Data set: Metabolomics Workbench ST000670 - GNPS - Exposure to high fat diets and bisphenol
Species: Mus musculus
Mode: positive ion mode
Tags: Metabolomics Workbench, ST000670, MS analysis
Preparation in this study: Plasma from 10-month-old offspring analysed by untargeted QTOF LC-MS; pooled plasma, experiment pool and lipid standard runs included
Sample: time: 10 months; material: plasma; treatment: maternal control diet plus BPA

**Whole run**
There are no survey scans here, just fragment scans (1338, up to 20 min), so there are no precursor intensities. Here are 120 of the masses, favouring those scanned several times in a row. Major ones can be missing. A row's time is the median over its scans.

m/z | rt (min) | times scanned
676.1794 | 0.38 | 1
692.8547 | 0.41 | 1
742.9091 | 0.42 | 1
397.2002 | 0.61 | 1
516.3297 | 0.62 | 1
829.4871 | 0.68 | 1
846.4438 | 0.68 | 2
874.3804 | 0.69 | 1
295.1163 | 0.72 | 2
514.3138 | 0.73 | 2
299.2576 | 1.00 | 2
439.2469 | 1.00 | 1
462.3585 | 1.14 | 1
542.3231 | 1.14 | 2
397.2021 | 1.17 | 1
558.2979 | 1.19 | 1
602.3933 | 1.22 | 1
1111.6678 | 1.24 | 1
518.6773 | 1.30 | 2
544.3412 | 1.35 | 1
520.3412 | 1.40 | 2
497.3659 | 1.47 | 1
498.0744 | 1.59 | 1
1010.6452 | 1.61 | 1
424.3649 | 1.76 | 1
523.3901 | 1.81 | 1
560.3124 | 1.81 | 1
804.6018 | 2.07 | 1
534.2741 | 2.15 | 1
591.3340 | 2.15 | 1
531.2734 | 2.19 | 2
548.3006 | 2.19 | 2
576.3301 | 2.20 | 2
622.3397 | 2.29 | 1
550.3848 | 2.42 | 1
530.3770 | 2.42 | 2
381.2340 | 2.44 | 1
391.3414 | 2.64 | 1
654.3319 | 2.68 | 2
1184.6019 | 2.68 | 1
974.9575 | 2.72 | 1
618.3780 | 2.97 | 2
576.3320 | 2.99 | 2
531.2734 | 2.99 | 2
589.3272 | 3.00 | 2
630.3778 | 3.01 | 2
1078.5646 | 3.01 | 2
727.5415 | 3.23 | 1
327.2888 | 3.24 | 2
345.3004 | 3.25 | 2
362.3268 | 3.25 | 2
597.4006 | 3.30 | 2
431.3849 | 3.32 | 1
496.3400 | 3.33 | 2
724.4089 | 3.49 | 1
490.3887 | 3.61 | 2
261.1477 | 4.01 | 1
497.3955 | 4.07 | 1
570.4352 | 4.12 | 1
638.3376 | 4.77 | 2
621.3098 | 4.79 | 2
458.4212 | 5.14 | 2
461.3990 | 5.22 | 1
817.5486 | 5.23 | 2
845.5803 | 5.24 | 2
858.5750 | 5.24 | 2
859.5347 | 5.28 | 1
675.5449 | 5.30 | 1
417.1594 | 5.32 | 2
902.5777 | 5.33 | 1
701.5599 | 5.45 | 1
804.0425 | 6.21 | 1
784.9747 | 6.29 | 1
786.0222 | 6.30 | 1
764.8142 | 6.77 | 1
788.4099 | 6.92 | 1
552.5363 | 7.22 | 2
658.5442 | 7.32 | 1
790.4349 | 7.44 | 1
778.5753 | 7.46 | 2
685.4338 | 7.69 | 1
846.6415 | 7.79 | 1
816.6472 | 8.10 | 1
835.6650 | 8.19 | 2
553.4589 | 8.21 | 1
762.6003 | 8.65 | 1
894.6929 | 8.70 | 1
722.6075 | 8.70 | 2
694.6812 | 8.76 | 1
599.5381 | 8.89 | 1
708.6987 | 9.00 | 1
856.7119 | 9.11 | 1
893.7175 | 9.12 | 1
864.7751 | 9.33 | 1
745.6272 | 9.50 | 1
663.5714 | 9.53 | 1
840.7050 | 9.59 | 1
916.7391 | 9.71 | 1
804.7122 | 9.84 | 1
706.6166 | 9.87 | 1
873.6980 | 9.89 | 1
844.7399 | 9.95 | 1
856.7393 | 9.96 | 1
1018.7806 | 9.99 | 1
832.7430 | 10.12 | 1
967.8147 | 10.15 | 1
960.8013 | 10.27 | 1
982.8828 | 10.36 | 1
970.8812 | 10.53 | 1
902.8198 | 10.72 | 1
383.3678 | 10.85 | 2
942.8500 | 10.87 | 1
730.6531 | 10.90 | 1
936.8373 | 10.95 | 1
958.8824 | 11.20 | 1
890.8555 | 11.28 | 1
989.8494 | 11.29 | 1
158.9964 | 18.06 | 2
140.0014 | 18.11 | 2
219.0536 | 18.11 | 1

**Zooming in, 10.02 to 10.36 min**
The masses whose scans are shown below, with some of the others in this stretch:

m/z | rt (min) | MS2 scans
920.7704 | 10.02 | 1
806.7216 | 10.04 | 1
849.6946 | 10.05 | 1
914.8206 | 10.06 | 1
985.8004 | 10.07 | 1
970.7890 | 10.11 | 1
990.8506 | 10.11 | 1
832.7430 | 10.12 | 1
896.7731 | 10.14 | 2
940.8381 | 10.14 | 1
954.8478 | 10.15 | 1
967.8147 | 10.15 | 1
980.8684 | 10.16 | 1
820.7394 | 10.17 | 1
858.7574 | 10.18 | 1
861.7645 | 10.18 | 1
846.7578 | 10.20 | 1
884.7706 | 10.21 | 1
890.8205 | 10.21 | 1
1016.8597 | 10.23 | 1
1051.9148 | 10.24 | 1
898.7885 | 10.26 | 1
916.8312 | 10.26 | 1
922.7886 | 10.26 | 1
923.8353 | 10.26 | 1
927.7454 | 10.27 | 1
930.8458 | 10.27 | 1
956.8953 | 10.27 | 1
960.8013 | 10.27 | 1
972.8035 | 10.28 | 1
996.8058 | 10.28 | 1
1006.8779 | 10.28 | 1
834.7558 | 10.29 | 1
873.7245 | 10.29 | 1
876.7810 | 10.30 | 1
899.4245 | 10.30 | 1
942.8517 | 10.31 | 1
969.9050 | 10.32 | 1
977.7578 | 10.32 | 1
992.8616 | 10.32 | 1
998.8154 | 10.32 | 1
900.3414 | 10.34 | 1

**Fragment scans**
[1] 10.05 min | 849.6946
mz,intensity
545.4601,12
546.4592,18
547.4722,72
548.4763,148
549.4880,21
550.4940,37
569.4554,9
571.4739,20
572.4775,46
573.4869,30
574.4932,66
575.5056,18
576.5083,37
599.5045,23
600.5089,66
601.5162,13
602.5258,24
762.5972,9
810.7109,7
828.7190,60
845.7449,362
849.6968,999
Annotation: Ion formula probably C53H94NaO6+. Class: Glycerolipids.

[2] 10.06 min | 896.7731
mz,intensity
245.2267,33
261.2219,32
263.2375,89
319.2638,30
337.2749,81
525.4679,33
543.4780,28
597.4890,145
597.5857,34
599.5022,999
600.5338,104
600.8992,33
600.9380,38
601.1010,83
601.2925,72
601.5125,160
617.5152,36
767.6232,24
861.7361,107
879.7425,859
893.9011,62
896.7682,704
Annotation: Lipid: TG 54:6 (C57H98O6, [M+NH4]+).
Fragment ions: m/z 263.2375 C18H31O+ | m/z 337.2749 C21H37O3+ | m/z 597.4890 C39H65O4+ | m/z 599.5022 C39H67O4+ | m/z 600.5338 C39H70NO3+ | m/z 861.7361 C57H97O5+ (loss of H2O + NH3) | m/z 879.7425 C57H99O6+ (loss of NH3) | m/z 896.7682 precursor

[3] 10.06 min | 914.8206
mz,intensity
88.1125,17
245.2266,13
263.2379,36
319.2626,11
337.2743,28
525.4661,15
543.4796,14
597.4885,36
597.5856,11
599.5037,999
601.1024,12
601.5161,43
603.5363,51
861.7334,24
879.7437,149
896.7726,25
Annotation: Likely formula C58H104O6 ([M+NH4]+, ion C58H108NO6+).
Fragment ions: m/z 599.5037 C39H67O4+ | m/z 601.5161 C39H69O4+ | m/z 603.5363 C39H71O4+

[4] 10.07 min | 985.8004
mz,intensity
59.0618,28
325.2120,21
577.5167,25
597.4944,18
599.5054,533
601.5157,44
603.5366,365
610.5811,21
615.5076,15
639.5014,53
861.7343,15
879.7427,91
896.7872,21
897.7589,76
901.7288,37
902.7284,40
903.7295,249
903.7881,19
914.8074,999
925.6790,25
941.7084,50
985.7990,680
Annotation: Ion formula probably C63H105N2O6+. Another ion of the same compound would help confirm this.
Fragment ions: m/z 599.5054 C39H67O4+ | m/z 603.5366 C39H71O4+ | m/z 639.5014 C41H67O5+ | m/z 879.7427 C57H99O6+ (loss of C6H6N2) | m/z 902.7284 C58H96NO6+ (loss of C5H9N) | m/z 985.7990 precursor

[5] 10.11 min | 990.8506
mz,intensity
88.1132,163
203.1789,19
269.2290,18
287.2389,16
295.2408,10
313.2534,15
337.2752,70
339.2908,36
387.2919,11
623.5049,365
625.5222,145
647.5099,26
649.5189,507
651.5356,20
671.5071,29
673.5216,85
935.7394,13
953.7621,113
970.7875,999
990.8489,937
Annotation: Ion formula probably C64H112NO6+.
Fragment ions: m/z 337.2752 C21H37O3+ | m/z 623.5049 C41H67O4+ | m/z 625.5222 C41H69O4+ | m/z 649.5189 C43H69O4+ | m/z 990.8489 precursor

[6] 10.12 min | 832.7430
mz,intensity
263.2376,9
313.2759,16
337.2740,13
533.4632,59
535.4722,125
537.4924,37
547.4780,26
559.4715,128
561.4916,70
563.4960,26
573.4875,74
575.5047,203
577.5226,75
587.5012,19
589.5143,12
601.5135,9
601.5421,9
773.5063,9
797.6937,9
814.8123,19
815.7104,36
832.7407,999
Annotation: Ion formula C52H98NO6+; adduct and structure open.
Fragment ions: m/z 263.2376 C18H31O+ | m/z 313.2759 C19H37O3+ | m/z 337.2740 C21H37O3+ | m/z 535.4722 C34H63O4+ | m/z 537.4924 C34H65O4+ | m/z 559.4715 C36H63O4+ | m/z 561.4916 C36H65O4+ | m/z 573.4875 C37H65O4+ | m/z 575.5047 C37H67O4+ | m/z 577.5226 C37H69O4+ | m/z 587.5012 C38H67O4+ | m/z 601.5421 C36H73O6+ | m/z 815.7104 C52H95O6+ (loss of NH3) | m/z 832.7407 precursor

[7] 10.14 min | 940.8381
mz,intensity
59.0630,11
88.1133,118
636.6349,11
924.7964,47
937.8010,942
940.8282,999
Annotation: Ion formula probably C60H110NO6+. A better scan would help confirm this.

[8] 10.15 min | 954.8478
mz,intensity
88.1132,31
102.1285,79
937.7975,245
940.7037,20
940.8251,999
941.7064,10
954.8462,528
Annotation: Ion formula probably C61H112NO6+. A better scan would help confirm this.

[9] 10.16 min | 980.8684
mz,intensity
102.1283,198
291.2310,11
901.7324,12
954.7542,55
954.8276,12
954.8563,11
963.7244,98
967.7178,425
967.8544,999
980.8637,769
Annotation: Ion formula probably C63H114NO6+.
Fragment ions: m/z 967.8544 C62H113NO6+• | m/z 980.8637 precursor

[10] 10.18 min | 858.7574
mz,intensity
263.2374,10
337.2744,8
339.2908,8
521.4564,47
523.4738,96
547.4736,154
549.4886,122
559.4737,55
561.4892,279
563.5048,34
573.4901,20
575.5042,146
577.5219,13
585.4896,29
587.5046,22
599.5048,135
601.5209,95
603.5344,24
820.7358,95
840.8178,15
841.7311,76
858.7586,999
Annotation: Ion formula C54H100NO6+; adduct and structure open.
Fragment ions: m/z 521.4564 C33H61O4+ | m/z 523.4738 C33H63O4+ | m/z 547.4736 C35H63O4+ | m/z 549.4886 C35H65O4+ | m/z 559.4737 C36H63O4+ | m/z 561.4892 C36H65O4+ | m/z 563.5048 C36H67O4+ | m/z 573.4901 C37H65O4+ | m/z 575.5042 C37H67O4+ | m/z 577.5219 C37H69O4+ | m/z 585.4896 C38H65O4+ | m/z 587.5046 C38H67O4+ | m/z 599.5048 C39H67O4+ | m/z 601.5209 C39H69O4+ | m/z 603.5344 C39H71O4+ | m/z 820.7358 C51H98NO6+ (loss of C3H2) | m/z 841.7311 C54H97O6+ (loss of NH3) | m/z 858.7586 precursor

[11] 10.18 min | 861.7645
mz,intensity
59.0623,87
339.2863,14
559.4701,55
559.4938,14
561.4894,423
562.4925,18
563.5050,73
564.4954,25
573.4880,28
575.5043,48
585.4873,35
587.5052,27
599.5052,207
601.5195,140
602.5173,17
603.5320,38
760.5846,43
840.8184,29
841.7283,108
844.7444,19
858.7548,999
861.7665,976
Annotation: Ion formula C53H101N2O6+; adduct and structure open. Another ion of the same compound would help confirm this.

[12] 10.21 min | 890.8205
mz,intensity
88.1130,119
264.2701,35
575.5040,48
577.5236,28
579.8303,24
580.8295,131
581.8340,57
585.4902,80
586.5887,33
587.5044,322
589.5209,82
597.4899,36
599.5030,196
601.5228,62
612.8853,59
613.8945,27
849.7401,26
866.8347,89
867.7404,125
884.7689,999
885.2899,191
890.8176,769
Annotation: Ion formula probably C56H108NO6+. A better scan would help confirm this. Much of the strong signal is not assigned to this ion.

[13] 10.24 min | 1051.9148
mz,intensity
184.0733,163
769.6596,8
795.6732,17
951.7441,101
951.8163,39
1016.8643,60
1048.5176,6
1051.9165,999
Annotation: Ion formula probably C63H124N2O7P+.
Fragment ions: m/z 184.0733 C5H15NO4P+ | m/z 769.6596 C45H90N2O5P+ | m/z 795.6732 C47H92N2O5P+ | m/z 951.8163 C58H112O7P+ (loss of C5H12N2) | m/z 1051.9165 precursor

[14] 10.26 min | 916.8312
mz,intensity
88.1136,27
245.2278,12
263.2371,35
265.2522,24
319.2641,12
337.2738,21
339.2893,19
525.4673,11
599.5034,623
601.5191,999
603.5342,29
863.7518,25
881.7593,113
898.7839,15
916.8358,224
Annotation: Ion formula probably C58H110NO6+.
Fragment ions: m/z 601.5191 C39H69O4+ | m/z 916.8358 precursor

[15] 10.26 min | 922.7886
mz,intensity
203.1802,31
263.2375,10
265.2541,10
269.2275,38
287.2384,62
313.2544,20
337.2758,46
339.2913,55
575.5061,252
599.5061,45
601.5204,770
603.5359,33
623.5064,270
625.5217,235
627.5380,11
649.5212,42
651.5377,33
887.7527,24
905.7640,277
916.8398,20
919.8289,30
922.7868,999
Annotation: [M+NH4]+ of TG 56:7, C59H100O6 (rule-based lipid annotation).
Fragment ions: m/z 269.2275 C20H29+ | m/z 287.2384 C20H31O+ | m/z 337.2758 C21H37O3+ | m/z 339.2913 C21H39O3+ | m/z 575.5061 C37H67O4+ | m/z 599.5061 C39H67O4+ | m/z 601.5204 C39H69O4+ | m/z 603.5359 C39H71O4+ | m/z 623.5064 C41H67O4+ | m/z 625.5217 C41H69O4+ | m/z 649.5212 C43H69O4+ | m/z 651.5377 C43H71O4+ | m/z 905.7640 C59H101O6+ (loss of NH3) | m/z 922.7868 precursor

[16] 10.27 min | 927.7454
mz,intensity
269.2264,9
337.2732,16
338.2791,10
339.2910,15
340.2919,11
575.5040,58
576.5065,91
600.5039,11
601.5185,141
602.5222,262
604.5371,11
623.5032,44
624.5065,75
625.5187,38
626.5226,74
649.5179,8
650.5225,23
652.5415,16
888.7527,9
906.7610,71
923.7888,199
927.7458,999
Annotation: Appears at about the same time as scan 15, and together they fit one molecule, C59H100O6, as [M+NH4]+ there and [M+Na]+ here. The ion is then C59H100NaO6+.
Fragment ions: m/z 339.2910 C21H39O3+ | m/z 624.5065 C39H69NaO4+• | m/z 626.5226 C39H71NaO4+• | m/z 927.7458 precursor

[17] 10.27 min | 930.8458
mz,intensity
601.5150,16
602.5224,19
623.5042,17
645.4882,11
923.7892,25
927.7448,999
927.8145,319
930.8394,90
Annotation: Ion formula C59H112NO6+; adduct and structure open. A better scan would help confirm this. Much of the strong signal is not assigned to this ion.

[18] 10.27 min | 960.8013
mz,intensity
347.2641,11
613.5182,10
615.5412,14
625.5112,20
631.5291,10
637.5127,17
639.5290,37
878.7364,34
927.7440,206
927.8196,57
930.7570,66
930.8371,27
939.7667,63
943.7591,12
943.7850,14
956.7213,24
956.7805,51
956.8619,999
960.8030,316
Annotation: Ion formula probably C62H106NO6+. Much of the strong signal is not assigned to this ion.

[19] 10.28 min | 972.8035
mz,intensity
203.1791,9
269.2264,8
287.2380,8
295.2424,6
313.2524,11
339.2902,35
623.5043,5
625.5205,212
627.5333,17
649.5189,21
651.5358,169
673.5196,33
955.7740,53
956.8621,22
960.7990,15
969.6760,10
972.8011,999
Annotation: [M+NH4]+ of TG 60:10, C63H102O6 (rule-based lipid annotation).
Fragment ions: m/z 203.1791 C15H23+ | m/z 313.2524 C22H33O+ | m/z 339.2902 C21H39O3+ | m/z 625.5205 C41H69O4+ | m/z 627.5333 C41H71O4+ | m/z 649.5189 C43H69O4+ | m/z 651.5358 C43H71O4+ | m/z 673.5196 C45H69O4+ | m/z 955.7740 C63H103O6+ (loss of NH3) | m/z 972.8011 precursor

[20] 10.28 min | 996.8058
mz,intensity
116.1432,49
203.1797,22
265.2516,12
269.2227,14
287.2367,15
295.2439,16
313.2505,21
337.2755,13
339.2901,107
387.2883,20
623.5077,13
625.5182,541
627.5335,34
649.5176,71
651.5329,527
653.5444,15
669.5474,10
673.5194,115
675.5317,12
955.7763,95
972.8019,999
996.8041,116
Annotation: Ion formula C65H106NO6+; adduct and structure open.
Fragment ions: m/z 339.2901 C21H39O3+ | m/z 625.5182 C41H69O4+ | m/z 649.5176 C43H69O4+ | m/z 651.5329 C43H71O4+ | m/z 673.5194 C45H69O4+ | m/z 955.7763 C63H103O6+ (loss of C2H3N) | m/z 996.8041 precursor

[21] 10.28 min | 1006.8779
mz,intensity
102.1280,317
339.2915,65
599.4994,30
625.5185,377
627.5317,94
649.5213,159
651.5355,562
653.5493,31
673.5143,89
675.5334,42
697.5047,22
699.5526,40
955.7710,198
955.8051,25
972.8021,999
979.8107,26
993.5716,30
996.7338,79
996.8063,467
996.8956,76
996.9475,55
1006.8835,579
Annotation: Ion formula probably C65H116NO6+. A better scan would help confirm this.

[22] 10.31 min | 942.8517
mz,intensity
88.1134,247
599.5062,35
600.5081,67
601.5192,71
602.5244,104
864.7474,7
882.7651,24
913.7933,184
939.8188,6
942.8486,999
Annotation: Ion formula C60H112NO6+; adduct and structure open.

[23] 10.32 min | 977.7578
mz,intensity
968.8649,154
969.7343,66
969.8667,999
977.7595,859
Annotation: Comes out with scan 19, and the two masses fit one molecule, C63H102O6, as [M+NH4]+ there and [M+Na]+ here. The ion is then C63H102NaO6+.

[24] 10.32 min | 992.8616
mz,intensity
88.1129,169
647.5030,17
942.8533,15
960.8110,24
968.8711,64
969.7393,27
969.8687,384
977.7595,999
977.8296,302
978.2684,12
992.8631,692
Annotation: Ion formula probably C64H114NO6+. A better scan would help confirm this. Much of the strong signal is not assigned to this ion.

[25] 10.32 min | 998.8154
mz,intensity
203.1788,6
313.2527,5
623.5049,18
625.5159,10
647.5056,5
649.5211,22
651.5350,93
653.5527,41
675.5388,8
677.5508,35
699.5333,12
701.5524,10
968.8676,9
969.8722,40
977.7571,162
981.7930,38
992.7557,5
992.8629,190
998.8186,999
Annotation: Lipid: TG 62:11 (C65H104O6, [M+NH4]+).
Fragment ions: m/z 623.5049 C41H67O4+ | m/z 625.5159 C41H69O4+ | m/z 649.5211 C43H69O4+ | m/z 651.5350 C43H71O4+ | m/z 653.5527 C43H73O4+ | m/z 675.5388 C45H71O4+ | m/z 677.5508 C45H73O4+ | m/z 699.5333 C47H71O4+ | m/z 701.5524 C47H73O4+ | m/z 981.7930 C65H105O6+ (loss of NH3) | m/z 998.8186 precursor

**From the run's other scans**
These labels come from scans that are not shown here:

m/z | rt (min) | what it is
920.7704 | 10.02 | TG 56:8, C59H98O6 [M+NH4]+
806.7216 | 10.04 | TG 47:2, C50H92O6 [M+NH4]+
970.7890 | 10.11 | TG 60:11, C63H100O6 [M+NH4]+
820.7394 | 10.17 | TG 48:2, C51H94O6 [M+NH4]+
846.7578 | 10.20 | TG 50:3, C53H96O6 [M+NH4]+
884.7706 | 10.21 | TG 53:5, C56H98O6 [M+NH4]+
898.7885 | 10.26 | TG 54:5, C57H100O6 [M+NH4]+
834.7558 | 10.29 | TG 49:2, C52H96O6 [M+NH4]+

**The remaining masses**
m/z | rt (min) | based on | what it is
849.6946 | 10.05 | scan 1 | tentatively C53H94NaO6+
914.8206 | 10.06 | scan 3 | probably C58H104O6 [M+NH4]+
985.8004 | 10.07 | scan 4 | tentatively C63H105N2O6+
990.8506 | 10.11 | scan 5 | tentatively C64H112NO6+
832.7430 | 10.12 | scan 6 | C52H98NO6+
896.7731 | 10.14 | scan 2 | TG 54:6, C57H98O6 [M+NH4]+
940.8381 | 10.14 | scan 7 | tentatively C60H110NO6+
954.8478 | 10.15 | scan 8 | tentatively C61H112NO6+
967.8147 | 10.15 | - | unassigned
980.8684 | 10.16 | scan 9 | tentatively C63H114NO6+
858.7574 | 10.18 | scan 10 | C54H100NO6+
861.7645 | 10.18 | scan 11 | probably C53H101N2O6+
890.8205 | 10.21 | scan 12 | tentatively C56H108NO6+ (the spectrum may be mixed)
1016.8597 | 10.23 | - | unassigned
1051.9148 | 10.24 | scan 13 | tentatively C63H124N2O7P+
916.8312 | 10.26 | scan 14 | tentatively C58H110NO6+
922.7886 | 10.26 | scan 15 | TG 56:7, C59H100O6 [M+NH4]+
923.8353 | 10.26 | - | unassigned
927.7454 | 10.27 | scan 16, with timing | probably [M+Na]+ of the molecule that gives 922.7886 (TG 56:7)
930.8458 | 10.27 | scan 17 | probably C59H112NO6+ (the spectrum may be mixed)
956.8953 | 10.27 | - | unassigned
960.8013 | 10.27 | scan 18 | tentatively C62H106NO6+ (the spectrum may be mixed)
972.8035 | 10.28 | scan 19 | TG 60:10, C63H102O6 [M+NH4]+
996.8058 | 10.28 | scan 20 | C65H106NO6+
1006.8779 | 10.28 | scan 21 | tentatively C65H116NO6+
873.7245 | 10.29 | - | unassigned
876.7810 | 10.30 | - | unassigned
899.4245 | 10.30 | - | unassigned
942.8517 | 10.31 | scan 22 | probably C60H112NO6+
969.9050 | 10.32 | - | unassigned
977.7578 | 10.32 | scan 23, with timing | probably [M+Na]+ of the molecule that gives 972.8035 (TG 60:10)
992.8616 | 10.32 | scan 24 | tentatively C64H114NO6+ (the spectrum may be mixed)
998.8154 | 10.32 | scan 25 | TG 62:11, C65H104O6 [M+NH4]+
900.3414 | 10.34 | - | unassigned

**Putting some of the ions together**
- At 10.26 min, 2 masses probably come from one molecule, TG 56:7 (C59H100O6): 922.7886 [M+NH4]+ and 927.7454 [M+Na]+.
- At 10.28 min, 2 masses probably come from one molecule, TG 60:10 (C63H102O6): 972.8035 [M+NH4]+ and 977.7578 [M+Na]+.